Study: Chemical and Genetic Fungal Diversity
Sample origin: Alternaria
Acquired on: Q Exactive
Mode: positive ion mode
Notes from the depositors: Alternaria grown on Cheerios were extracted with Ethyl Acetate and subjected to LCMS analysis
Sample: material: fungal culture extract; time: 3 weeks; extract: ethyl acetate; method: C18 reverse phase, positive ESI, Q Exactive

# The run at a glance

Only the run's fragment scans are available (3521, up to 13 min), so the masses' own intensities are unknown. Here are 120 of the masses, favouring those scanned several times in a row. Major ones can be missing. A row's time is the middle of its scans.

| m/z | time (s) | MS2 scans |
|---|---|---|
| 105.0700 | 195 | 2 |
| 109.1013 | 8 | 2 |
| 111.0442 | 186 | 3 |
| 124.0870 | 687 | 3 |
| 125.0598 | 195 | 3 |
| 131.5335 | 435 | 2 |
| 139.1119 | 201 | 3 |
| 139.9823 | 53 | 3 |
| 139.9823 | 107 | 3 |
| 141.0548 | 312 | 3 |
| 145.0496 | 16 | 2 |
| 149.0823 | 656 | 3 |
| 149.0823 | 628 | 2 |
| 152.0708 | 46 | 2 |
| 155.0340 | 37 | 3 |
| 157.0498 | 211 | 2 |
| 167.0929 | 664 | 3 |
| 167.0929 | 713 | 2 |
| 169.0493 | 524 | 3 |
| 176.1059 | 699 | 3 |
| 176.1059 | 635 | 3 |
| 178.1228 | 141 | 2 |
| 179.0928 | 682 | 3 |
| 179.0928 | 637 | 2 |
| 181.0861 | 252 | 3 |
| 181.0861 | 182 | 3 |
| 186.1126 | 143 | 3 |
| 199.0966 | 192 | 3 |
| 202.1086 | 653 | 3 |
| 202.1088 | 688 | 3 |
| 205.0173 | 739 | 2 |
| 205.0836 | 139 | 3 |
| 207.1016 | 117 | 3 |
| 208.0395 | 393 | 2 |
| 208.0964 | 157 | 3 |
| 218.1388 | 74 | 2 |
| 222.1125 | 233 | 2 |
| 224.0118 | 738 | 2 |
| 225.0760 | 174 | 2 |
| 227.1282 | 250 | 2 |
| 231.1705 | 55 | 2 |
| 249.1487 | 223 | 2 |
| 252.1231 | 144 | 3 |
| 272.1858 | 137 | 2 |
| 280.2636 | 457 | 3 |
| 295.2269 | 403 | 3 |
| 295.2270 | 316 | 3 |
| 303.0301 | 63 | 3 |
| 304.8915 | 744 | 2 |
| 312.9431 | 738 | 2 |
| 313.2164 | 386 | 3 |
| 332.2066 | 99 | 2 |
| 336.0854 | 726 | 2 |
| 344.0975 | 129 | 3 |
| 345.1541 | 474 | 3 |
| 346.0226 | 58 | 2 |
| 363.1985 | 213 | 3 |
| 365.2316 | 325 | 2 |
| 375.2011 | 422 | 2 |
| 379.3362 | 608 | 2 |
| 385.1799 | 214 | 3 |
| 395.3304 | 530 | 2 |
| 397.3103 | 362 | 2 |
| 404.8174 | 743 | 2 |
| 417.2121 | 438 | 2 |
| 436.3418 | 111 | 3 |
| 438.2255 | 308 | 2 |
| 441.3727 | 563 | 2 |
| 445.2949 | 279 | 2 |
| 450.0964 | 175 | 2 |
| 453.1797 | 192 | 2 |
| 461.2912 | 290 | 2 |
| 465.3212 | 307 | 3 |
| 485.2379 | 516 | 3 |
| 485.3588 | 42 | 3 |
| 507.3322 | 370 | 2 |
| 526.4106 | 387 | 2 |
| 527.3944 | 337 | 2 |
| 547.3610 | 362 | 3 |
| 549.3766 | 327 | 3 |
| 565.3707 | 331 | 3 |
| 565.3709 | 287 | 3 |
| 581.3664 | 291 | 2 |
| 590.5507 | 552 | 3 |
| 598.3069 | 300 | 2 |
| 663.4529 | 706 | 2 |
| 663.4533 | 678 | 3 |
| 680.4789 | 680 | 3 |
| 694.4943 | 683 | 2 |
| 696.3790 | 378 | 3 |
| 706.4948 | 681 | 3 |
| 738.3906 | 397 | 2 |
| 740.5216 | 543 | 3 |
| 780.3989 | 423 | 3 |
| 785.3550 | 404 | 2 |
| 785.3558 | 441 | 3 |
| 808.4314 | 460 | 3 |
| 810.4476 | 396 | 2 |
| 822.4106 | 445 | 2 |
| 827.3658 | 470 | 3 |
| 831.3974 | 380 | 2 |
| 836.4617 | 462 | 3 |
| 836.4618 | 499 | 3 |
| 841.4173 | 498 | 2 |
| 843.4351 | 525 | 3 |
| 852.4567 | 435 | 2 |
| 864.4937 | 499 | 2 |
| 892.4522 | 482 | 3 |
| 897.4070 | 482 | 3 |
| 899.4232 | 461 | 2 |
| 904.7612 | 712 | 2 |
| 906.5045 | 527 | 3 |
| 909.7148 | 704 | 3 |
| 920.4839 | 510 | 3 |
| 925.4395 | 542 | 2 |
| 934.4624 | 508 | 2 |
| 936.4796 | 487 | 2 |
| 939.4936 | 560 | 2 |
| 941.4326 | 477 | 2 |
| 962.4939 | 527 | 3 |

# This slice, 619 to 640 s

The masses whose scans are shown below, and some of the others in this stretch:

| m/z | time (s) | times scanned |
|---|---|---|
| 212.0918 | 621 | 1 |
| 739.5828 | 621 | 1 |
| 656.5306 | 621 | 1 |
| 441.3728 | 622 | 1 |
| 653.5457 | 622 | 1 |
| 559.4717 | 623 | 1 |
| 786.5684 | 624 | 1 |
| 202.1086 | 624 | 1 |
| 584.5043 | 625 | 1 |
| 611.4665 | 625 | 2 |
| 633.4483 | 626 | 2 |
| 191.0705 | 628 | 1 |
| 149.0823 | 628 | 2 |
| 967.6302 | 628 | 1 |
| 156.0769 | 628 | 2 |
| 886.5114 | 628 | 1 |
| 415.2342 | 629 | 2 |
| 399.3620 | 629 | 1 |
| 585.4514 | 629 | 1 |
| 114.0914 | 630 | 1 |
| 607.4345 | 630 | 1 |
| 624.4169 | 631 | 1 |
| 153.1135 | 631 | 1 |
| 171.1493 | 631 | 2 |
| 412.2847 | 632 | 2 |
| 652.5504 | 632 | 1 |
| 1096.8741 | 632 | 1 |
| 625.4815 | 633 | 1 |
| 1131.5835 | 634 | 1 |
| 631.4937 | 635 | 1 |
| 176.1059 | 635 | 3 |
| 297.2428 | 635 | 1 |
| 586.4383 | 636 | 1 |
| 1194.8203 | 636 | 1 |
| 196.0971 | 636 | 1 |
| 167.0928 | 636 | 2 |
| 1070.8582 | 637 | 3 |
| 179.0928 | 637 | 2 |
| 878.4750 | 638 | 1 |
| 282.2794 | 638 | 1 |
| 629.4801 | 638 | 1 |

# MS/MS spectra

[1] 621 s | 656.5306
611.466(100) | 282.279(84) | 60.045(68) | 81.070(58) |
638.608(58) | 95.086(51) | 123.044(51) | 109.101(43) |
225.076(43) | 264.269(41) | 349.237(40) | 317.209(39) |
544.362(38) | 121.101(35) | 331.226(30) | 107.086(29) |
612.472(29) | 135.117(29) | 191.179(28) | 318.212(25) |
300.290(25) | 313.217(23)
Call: Best ion formula, uncertain: C34H74NO10+. The call may need more than this one scan.
Peak formulas, by exact mass: 81.070 C6H9+; 95.086 C7H11+; 107.086 C8H11+; 109.101 C8H13+; 121.101 C9H13+; 123.044 C7H7O2+; 135.117 C10H15+; 191.179 C14H23+; 225.076 C11H13O5+; 264.269 C18H34N+; 282.279 C18H36NO+; 300.290 C18H38NO2+; 313.217 C21H29O2+; 331.226 C21H31O3+; 349.237 C21H33O4+

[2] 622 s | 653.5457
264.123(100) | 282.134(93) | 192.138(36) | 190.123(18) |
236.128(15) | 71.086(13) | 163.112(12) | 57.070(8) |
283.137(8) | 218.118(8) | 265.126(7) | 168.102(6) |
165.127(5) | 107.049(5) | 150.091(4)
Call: Fragments with one fitting formula: 165.127 C11H17O+, 163.112 C11H15O+, 71.086 C5H11+, 57.070 C4H9+. Candidate ion formulas, none certain: C38H73N2O6+ 0.31. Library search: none.

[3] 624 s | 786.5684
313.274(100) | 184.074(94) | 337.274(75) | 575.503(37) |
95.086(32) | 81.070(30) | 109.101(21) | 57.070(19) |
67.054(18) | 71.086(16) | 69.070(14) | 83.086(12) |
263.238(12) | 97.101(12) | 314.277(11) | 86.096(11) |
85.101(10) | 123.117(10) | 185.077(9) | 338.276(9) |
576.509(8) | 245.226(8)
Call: Fragments with one fitting formula: 123.117 C9H15+, 109.101 C8H13+, 97.101 C7H13+, 95.086 C7H11+, 86.096 C5H12N+, 85.101 C6H13+, 83.086 C6H11+, 81.070 C6H9+, 71.086 C5H11+, 69.070 C5H9+, 67.054 C5H7+, 57.070 C4H9+. No formula scored well. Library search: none.

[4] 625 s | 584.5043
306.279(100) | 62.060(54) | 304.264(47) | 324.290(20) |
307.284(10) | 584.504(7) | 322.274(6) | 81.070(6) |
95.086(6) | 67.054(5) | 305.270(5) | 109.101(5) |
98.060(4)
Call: Likely formula C38H65NO3 ([M+H]+, ion C38H66NO3+).
Chance of each structure for C38H65NO3 [M+H]+: CCC=CCC=CCC=CCCCCCCCC(=O)OCCNC(=O)CCCCCCCC=CCC=CCCCCC (in silico): 0.10; CCC=CCC=CCC=CCCCCCCCC(=O)N(CCO)C(=O)CCCCCCCC=CCC=CCCCCC (in silico): 0.05; none of these: 0.85
Peak formulas, by exact mass: 62.060 C2H8NO+; 67.054 C5H7+; 81.070 C6H9+; 95.086 C7H11+; 109.101 C8H13+; 304.264 C20H34NO+; 306.279 C20H36NO+; 322.274 C20H36NO2+; 324.290 C20H38NO2+; 584.504 C38H66NO3+ (precursor)

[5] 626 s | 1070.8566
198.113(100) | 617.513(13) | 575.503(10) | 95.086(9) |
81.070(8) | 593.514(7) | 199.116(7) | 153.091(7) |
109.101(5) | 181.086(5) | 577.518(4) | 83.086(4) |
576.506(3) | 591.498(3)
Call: Fragments with one fitting formula: 95.086 C7H11+, 81.070 C6H9+. No formula scored well. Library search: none.

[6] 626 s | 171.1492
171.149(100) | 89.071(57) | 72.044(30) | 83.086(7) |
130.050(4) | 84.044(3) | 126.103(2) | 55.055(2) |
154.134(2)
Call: Likely formula C9H18N2O ([M+H]+, ion C9H19N2O+).
Chance of each structure for C9H18N2O [M+H]+: 3-Cyclohexyl-1,1-dimethylurea, CN(C)C(=O)NC1CCCCC1: 0.27; none of these: 0.73
Peak formulas, by exact mass: 55.055 C4H7+; 72.044 C3H6NO+ (C6H13N lost); 83.086 C6H11+ (C3H8N2O lost); 84.044 C4H6NO+ (C5H13N lost); 89.071 C3H9N2O+ (C6H10 lost); 171.149 C9H19N2O+ (precursor)

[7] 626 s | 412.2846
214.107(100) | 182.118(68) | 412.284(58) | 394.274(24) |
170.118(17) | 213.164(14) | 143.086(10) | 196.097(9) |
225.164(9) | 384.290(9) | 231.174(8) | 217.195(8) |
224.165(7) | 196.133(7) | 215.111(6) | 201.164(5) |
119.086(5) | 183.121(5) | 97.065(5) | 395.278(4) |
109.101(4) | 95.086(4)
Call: The ion is C26H38NO3+.
Peak formulas, by exact mass: 97.065 C6H9O+; 109.101 C8H13+; 119.086 C9H11+; 143.086 C11H11+; 170.118 C9H16NO2+; 182.118 C10H16NO2+; 196.097 C10H14NO3+; 196.133 C11H18NO2+; 201.164 C15H21+; 213.164 C16H21+; 217.195 C16H25+; 224.165 C13H22NO2+; 225.164 C17H21+; 231.174 C16H23O+; 384.290 C25H38NO2+ (CO lost); 394.274 C26H36NO2+ (H2O lost); 412.284 C26H38NO3+ (precursor)

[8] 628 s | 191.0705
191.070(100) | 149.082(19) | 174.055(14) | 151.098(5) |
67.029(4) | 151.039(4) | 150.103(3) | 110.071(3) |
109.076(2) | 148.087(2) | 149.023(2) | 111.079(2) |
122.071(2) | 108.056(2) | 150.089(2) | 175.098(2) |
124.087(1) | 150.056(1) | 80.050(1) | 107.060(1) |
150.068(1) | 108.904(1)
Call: The ion is C11H11O3+. This ion alone may not settle the call.

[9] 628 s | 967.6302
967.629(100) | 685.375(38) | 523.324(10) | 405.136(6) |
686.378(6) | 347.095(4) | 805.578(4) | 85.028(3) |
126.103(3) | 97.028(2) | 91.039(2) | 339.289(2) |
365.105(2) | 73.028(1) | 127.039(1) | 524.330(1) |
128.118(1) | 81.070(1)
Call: Fragments with one fitting formula: 126.103 C6H12N3+, 97.028 C5H5O2+, 91.039 C3H7O3+, 85.028 C4H5O2+. No formula scored well. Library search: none.

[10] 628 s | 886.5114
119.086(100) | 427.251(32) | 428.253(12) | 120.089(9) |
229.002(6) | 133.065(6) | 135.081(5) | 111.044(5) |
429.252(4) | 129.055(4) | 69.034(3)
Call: Fragments with one fitting formula: 135.081 C9H11O+, 119.086 C9H11+. No formula scored well. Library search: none.

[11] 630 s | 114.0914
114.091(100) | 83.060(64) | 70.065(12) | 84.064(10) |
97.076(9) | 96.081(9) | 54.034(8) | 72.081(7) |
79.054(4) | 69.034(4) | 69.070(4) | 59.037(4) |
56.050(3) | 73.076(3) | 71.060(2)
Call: Likely formula C6H11NO ([M+H]+, ion C6H12NO+).

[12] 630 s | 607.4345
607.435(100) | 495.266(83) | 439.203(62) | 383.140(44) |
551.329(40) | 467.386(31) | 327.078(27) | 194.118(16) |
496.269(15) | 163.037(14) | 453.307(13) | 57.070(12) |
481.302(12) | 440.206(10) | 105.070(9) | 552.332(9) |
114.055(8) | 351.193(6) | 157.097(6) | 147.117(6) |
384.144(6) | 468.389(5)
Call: Best ion formula, uncertain: C37H60NaO5+. This scan alone may not settle the call. Much of the strong signal is not assigned to this ion.

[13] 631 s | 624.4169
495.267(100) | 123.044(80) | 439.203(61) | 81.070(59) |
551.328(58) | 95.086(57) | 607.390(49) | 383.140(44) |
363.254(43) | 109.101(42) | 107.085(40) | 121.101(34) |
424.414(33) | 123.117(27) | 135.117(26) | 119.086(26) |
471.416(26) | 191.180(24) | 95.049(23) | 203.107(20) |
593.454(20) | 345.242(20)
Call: Best ion formula, uncertain: C38H59NO4P+. This ion alone may not settle the call.
Peak formulas, by exact mass: 81.070 C6H9+; 95.049 C6H7O+; 95.086 C7H11+; 107.085 C8H11+; 109.101 C8H13+; 119.086 C9H11+; 121.101 C9H13+; 123.117 C9H15+; 135.117 C10H15+; 191.180 C14H23+; 383.140 C22H24O4P+; 439.203 C26H32O4P+; 495.267 C30H40O4P+; 551.328 C34H48O4P+ (C4H11N lost); 607.390 C38H56O4P+ (NH3 lost)

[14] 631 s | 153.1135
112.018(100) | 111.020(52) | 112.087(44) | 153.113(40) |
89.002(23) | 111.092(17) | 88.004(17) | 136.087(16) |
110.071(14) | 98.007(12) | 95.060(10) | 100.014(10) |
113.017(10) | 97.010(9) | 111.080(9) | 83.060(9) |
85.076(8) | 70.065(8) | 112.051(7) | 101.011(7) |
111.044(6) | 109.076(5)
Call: The ion is C7H13N4+. Much of the strong signal is not assigned to this ion.

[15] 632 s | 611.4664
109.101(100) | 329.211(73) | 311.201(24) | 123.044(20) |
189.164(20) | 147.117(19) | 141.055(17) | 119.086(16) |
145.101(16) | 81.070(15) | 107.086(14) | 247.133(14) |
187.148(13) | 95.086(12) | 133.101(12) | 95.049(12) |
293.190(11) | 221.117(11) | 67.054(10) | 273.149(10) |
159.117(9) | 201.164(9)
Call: Best ion formula, uncertain: C39H63O5+. This ion alone may not settle the call.
Peak formulas, by exact mass: 67.054 C5H7+; 81.070 C6H9+; 95.049 C6H7O+; 95.086 C7H11+; 107.086 C8H11+; 109.101 C8H13+; 119.086 C9H11+; 123.044 C7H7O2+; 133.101 C10H13+; 141.055 C7H9O3+; 145.101 C11H13+; 147.117 C11H15+; 159.117 C12H15+; 187.148 C14H19+; 189.164 C14H21+; 201.164 C15H21+; 221.117 C13H17O3+; 247.133 C15H19O3+; 273.149 C17H21O3+; 293.190 C21H25O+; 311.201 C21H27O2+; 329.211 C21H29O3+

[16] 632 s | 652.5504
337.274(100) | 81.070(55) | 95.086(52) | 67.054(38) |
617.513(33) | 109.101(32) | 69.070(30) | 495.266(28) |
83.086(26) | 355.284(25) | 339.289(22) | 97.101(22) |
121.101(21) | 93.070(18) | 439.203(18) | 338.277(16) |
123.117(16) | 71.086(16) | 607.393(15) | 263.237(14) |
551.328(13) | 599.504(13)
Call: Best ion formula, uncertain: C39H74NO6+.
Peak formulas, by exact mass: 67.054 C5H7+; 69.070 C5H9+; 71.086 C5H11+; 81.070 C6H9+; 83.086 C6H11+; 93.070 C7H9+; 95.086 C7H11+; 97.101 C7H13+; 109.101 C8H13+; 121.101 C9H13+; 123.117 C9H15+; 263.237 C18H31O+; 337.274 C21H37O3+; 339.289 C21H39O3+; 355.284 C21H39O4+; 599.504 C39H67O4+ (2 H2O + NH3 lost); 617.513 C39H69O5+ (H2O + NH3 lost)

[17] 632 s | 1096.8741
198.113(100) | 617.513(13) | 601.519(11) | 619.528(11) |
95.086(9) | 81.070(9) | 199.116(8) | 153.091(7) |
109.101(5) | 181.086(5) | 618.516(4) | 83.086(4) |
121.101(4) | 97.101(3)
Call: Fragments with one fitting formula: 95.086 C7H11+, 81.070 C6H9+. No formula scored well. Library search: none.

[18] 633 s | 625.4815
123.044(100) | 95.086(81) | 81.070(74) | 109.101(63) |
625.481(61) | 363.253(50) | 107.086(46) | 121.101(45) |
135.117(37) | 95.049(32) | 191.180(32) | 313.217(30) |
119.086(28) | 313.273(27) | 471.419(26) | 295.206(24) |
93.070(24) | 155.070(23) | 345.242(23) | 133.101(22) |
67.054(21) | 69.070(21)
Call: Likely formula C40H64O5 ([M+H]+, ion C40H65O5+). This scan alone may not settle the call.
Peak formulas, by exact mass: 67.054 C5H7+; 69.070 C5H9+; 81.070 C6H9+; 93.070 C7H9+; 95.049 C6H7O+; 95.086 C7H11+; 107.086 C8H11+; 109.101 C8H13+; 119.086 C9H11+; 121.101 C9H13+; 123.044 C7H7O2+; 133.101 C10H13+; 135.117 C10H15+; 155.070 C8H11O3+; 191.180 C14H23+; 295.206 C21H27O+; 313.217 C21H29O2+; 313.273 C19H37O3+; 345.242 C22H33O3+; 363.253 C22H35O4+; 471.419 C32H55O2+; 625.481 C40H65O5+ (precursor)

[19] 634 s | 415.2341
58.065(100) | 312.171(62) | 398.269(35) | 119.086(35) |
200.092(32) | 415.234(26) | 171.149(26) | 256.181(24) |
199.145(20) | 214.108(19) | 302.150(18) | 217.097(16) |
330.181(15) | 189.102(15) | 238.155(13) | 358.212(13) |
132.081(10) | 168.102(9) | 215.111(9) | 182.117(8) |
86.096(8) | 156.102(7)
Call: [M+H]+ of C22H30N4O4; probably Tentoxin, CC(C)CC1NC(=O)C(C)N(C)C(=O)CNC(=O)C(=Cc2ccccc2)N(C)C1=O or a near isomer.
Peak formulas, by exact mass: 58.065 C3H8N+; 86.096 C5H12N+; 119.086 C9H11+; 132.081 C9H10N+; 156.102 C8H14NO2+; 168.102 C9H14NO2+; 171.149 C9H19N2O+; 182.117 C10H16NO2+; 189.102 C11H13N2O+; 199.145 C10H19N2O2+; 200.092 C9H14NO4+; 214.108 C10H16NO4+; 217.097 C12H13N2O2+; 238.155 C12H20N3O2+; 256.181 C16H22N3+; 302.150 C16H20N3O3+; 312.171 C18H22N3O2+; 330.181 C18H24N3O3+ (C4H7NO lost); 358.212 C20H28N3O3+ (C2H3NO lost); 415.234 C22H31N4O4+ (precursor)

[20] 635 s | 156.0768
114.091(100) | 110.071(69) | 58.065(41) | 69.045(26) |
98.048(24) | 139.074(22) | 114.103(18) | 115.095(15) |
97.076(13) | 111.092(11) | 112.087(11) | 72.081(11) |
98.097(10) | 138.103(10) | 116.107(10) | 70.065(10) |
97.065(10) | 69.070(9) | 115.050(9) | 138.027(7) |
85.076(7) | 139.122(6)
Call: The ion is C6H10N3O2+.
Peak formulas, by exact mass: 58.065 C3H8N+ (C3H2N2O2 lost); 69.045 C3H5N2+ (C3H5NO2 lost); 69.070 C5H9+ (CHN3O2 lost); 70.065 C4H8N+ (C2H2N2O2 lost); 72.081 C4H10N+ (C2N2O2 lost); 85.076 C4H9N2+ (C2HNO2 lost); 97.076 C5H9N2+ (CHNO2 lost); 110.071 C5H8N3+ (CH2O2 lost); 112.087 C5H10N3+ (CO2 lost); 115.050 C4H7N2O2+ (C2H3N lost); 139.074 C6H9N3O+•

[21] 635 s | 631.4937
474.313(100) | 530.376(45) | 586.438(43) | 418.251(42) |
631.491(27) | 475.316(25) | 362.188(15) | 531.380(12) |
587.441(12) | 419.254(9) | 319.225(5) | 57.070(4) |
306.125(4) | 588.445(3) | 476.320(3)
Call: Best ion formula, uncertain: C37H68NaO6+. This scan alone may not settle the call. Much of the strong signal is not assigned to this ion.

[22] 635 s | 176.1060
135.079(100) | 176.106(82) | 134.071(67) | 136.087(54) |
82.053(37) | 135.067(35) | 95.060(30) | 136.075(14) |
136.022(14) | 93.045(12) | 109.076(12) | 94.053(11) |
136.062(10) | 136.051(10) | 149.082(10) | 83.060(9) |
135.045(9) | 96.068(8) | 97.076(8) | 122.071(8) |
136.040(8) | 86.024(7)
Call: Fragments with one fitting formula: 149.082 C7H9N4+, 136.087 C7H10N3+, 135.067 C6H7N4+, 134.071 C7H8N3+, 122.071 C6H8N3+, 109.076 C6H9N2+. No formula scored well. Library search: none.

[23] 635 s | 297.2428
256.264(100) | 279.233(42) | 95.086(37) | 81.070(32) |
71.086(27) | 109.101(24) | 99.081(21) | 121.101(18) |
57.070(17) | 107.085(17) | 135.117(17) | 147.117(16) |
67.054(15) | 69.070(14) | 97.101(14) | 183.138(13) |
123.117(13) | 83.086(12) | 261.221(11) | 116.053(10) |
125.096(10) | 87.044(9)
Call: The ion is C18H33O3+.
Peak formulas, by exact mass: 57.070 C4H9+; 67.054 C5H7+; 69.070 C5H9+; 71.086 C5H11+; 81.070 C6H9+; 83.086 C6H11+; 87.044 C4H7O2+; 95.086 C7H11+; 97.101 C7H13+; 99.081 C6H11O+; 107.085 C8H11+; 109.101 C8H13+; 121.101 C9H13+; 123.117 C9H15+; 125.096 C8H13O+; 135.117 C10H15+; 147.117 C11H15+; 183.138 C11H19O2+; 261.221 C18H29O+ (2 H2O lost); 279.233 C18H31O2+ (H2O lost)

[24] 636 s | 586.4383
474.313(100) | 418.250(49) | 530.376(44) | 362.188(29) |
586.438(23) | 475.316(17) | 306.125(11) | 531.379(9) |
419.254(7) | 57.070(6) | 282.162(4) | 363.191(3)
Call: Likely formula C36H60NO3P ([M+H]+, ion C36H61NO3P+). Class: Benzene and substituted derivatives.
Chance of each structure for C36H60NO3P [M+H]+: CCCCN(CCCC)P(=O)(Oc1ccc(C(C)(C)C)cc1C(C)(C)C)Oc1ccc(C(C)(C)C)cc1C(C)(C)C (in silico): 0.11; CC(C)(C)c1cc(C(C)(C)C)c(OP(N)(=O)Oc2c(C(C)(C)C)cc(C(C)(C)C)cc2C(C)(C)C)c(C(C)(C)C)c1 (in silico): 0.03; none of these: 0.86
Peak formulas, by exact mass: 57.070 C4H9+; 306.125 C16H21NO3P+; 362.188 C20H29NO3P+; 418.250 C24H37NO3P+; 474.313 C28H45NO3P+; 530.376 C32H53NO3P+ (C4H8 lost); 586.438 C36H61NO3P+ (precursor)

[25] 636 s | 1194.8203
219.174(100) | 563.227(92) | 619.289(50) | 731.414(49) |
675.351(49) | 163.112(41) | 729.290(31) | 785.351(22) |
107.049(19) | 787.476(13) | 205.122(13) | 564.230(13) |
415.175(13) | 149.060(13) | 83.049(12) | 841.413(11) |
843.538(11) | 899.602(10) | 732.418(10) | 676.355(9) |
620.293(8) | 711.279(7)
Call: [M+NH4]+ of C73H108O12, probably Antioxidant 1010, CC(C)(C)c1cc(CCC(=O)OCC(COC(=O)CCc2cc(C(C)(C)C)c(O)c(C(C)(C)C)c2)(COC(=O)CCc2cc(C(C)(C)C)c(O)c(C(C)(C)C)c2)COC(=O)CCc2cc(C(C)(C)C)c(O)c(C(C)(C)C)c2)cc(C(C)(C)C)c1O.
Chance of each structure for C73H108O12 [M+NH4]+: Antioxidant 1010, CC(C)(C)c1cc(CCC(=O)OCC(COC(=O)CCc2cc(C(C)(C)C)c(O)c(C(C)(C)C)c2)(COC(=O)CCc2cc(C(C)(C)C)c(O)c(C(C)(C)C)c2)COC(=O)CCc2cc(C(C)(C)C)c(O)c(C(C)(C)C)c2)cc(C(C)(C)C)c1O: 0.84; none of these: 0.16
Peak formulas, by exact mass: 83.049 C5H7O+; 107.049 C7H7O+ hydroxybenzyl; 149.060 C9H9O2+; 163.112 C11H15O+; 205.122 C13H17O2+; 219.174 C15H23O+ from *Cc1cc(C(C)(C)C)c(O)c(C(C)(C)C)c1; 415.175 C23H27O7+; 675.351 C40H51O9+; 729.290 C41H45O12+; 731.414 C44H59O9+; 785.351 C45H53O12+; 787.476 C48H67O9+; 841.413 C49H61O12+; 843.538 C52H75O9+; 899.602 C56H83O9+

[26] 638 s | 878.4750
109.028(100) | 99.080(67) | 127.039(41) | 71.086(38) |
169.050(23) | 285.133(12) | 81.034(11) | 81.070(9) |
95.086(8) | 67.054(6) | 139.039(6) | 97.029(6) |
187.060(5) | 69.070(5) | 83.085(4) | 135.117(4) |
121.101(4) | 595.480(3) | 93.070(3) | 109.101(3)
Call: Best ion formula, uncertain: C42H72NO18+.
Peak formulas, by exact mass: 67.054 C5H7+; 69.070 C5H9+; 71.086 C5H11+; 81.034 C5H5O+; 81.070 C6H9+; 83.085 C6H11+; 95.086 C7H11+; 97.029 C5H5O2+; 99.080 C6H11O+; 109.028 C6H5O2+; 127.039 C6H7O3+; 139.039 C7H7O3+; 169.050 C8H9O4+; 187.060 C8H11O5+; 285.133 C14H21O6+

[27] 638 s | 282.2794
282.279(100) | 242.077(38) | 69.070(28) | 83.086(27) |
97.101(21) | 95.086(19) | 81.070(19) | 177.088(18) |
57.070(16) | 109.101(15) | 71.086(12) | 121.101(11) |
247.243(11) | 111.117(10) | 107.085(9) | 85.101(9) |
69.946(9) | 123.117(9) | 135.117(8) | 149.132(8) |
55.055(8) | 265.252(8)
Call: The ion is C18H36NO+.
Peak formulas, by exact mass: 55.055 C4H7+; 57.070 C4H9+; 69.070 C5H9+; 71.086 C5H11+; 81.070 C6H9+; 83.086 C6H11+; 85.101 C6H13+; 95.086 C7H11+; 97.101 C7H13+; 107.085 C8H11+; 109.101 C8H13+; 111.117 C8H15+; 121.101 C9H13+; 123.117 C9H15+; 135.117 C10H15+; 149.132 C11H17+; 247.243 C18H31+ (H2O + NH3 lost); 265.252 C18H33O+ (NH3 lost); 282.279 C18H36NO+ (precursor)

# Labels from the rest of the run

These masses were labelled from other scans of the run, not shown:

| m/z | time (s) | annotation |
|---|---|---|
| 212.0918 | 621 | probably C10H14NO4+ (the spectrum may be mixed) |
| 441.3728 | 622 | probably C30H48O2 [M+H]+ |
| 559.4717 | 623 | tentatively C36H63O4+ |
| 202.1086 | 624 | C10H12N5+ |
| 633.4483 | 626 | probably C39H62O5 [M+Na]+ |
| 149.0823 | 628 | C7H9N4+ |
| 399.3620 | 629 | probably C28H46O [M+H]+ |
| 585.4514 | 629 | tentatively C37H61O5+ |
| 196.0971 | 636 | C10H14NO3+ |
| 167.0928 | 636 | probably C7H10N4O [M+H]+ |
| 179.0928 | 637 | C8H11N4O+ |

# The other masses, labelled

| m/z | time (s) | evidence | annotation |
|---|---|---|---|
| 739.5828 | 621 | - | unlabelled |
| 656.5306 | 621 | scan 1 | tentatively C34H74NO10+ |
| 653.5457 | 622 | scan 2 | unlabelled |
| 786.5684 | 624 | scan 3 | unlabelled |
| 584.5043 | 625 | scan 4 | probably C38H65NO3 [M+H]+ |
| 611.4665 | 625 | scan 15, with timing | probably [M+H]+ of the molecule that gives 633.4483 (C39H62O5) |
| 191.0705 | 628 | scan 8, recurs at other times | probably C11H11O3+ (perhaps background, or a peak's tail) |
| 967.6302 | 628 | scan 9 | unlabelled |
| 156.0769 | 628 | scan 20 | C6H10N3O2+ |
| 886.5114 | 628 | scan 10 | unlabelled |
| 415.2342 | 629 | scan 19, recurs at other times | likely Tentoxin or an isomer, C22H30N4O4 [M+H]+ (perhaps background, or a peak's tail) |
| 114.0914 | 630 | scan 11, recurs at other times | probably C6H11NO [M+H]+ (perhaps background, or a peak's tail) |
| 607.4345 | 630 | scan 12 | tentatively C37H60NaO5+ (the spectrum may be mixed) |
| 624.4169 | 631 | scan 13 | tentatively C38H59NO4P+ |
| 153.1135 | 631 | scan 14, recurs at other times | probably C7H13N4+ (the spectrum may be mixed) (perhaps background, or a peak's tail) |
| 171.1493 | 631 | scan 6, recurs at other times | probably C9H18N2O [M+H]+ (perhaps background, or a peak's tail) |
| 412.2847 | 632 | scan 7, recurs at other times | C26H38NO3+ (perhaps background, or a peak's tail) |
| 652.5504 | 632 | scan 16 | tentatively C39H74NO6+ |
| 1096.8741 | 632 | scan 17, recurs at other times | unlabelled (perhaps background, or a peak's tail) |
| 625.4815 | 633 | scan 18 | probably C40H64O5 [M+H]+ |
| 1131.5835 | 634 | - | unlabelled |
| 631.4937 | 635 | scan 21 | tentatively C37H68NaO6+ (the spectrum may be mixed) |
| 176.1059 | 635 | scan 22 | unlabelled |
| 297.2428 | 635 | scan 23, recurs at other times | C18H33O3+ (perhaps background, or a peak's tail) |
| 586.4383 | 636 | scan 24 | probably C36H60NO3P [M+H]+ |
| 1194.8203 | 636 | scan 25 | likely Antioxidant 1010, C73H108O12 [M+NH4]+, usually a lab contaminant |
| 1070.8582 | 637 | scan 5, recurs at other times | unlabelled (perhaps background, or a peak's tail) |
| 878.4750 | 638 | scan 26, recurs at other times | tentatively C42H72NO18+ (perhaps background, or a peak's tail) |
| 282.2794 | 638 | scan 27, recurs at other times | C18H36NO+ (perhaps background, or a peak's tail) |
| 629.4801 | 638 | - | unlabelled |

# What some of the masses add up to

- At 626 s, 2 masses probably come from one molecule, C39H62O5: 633.4483 [M+Na]+ and 611.4665 [M+H]+.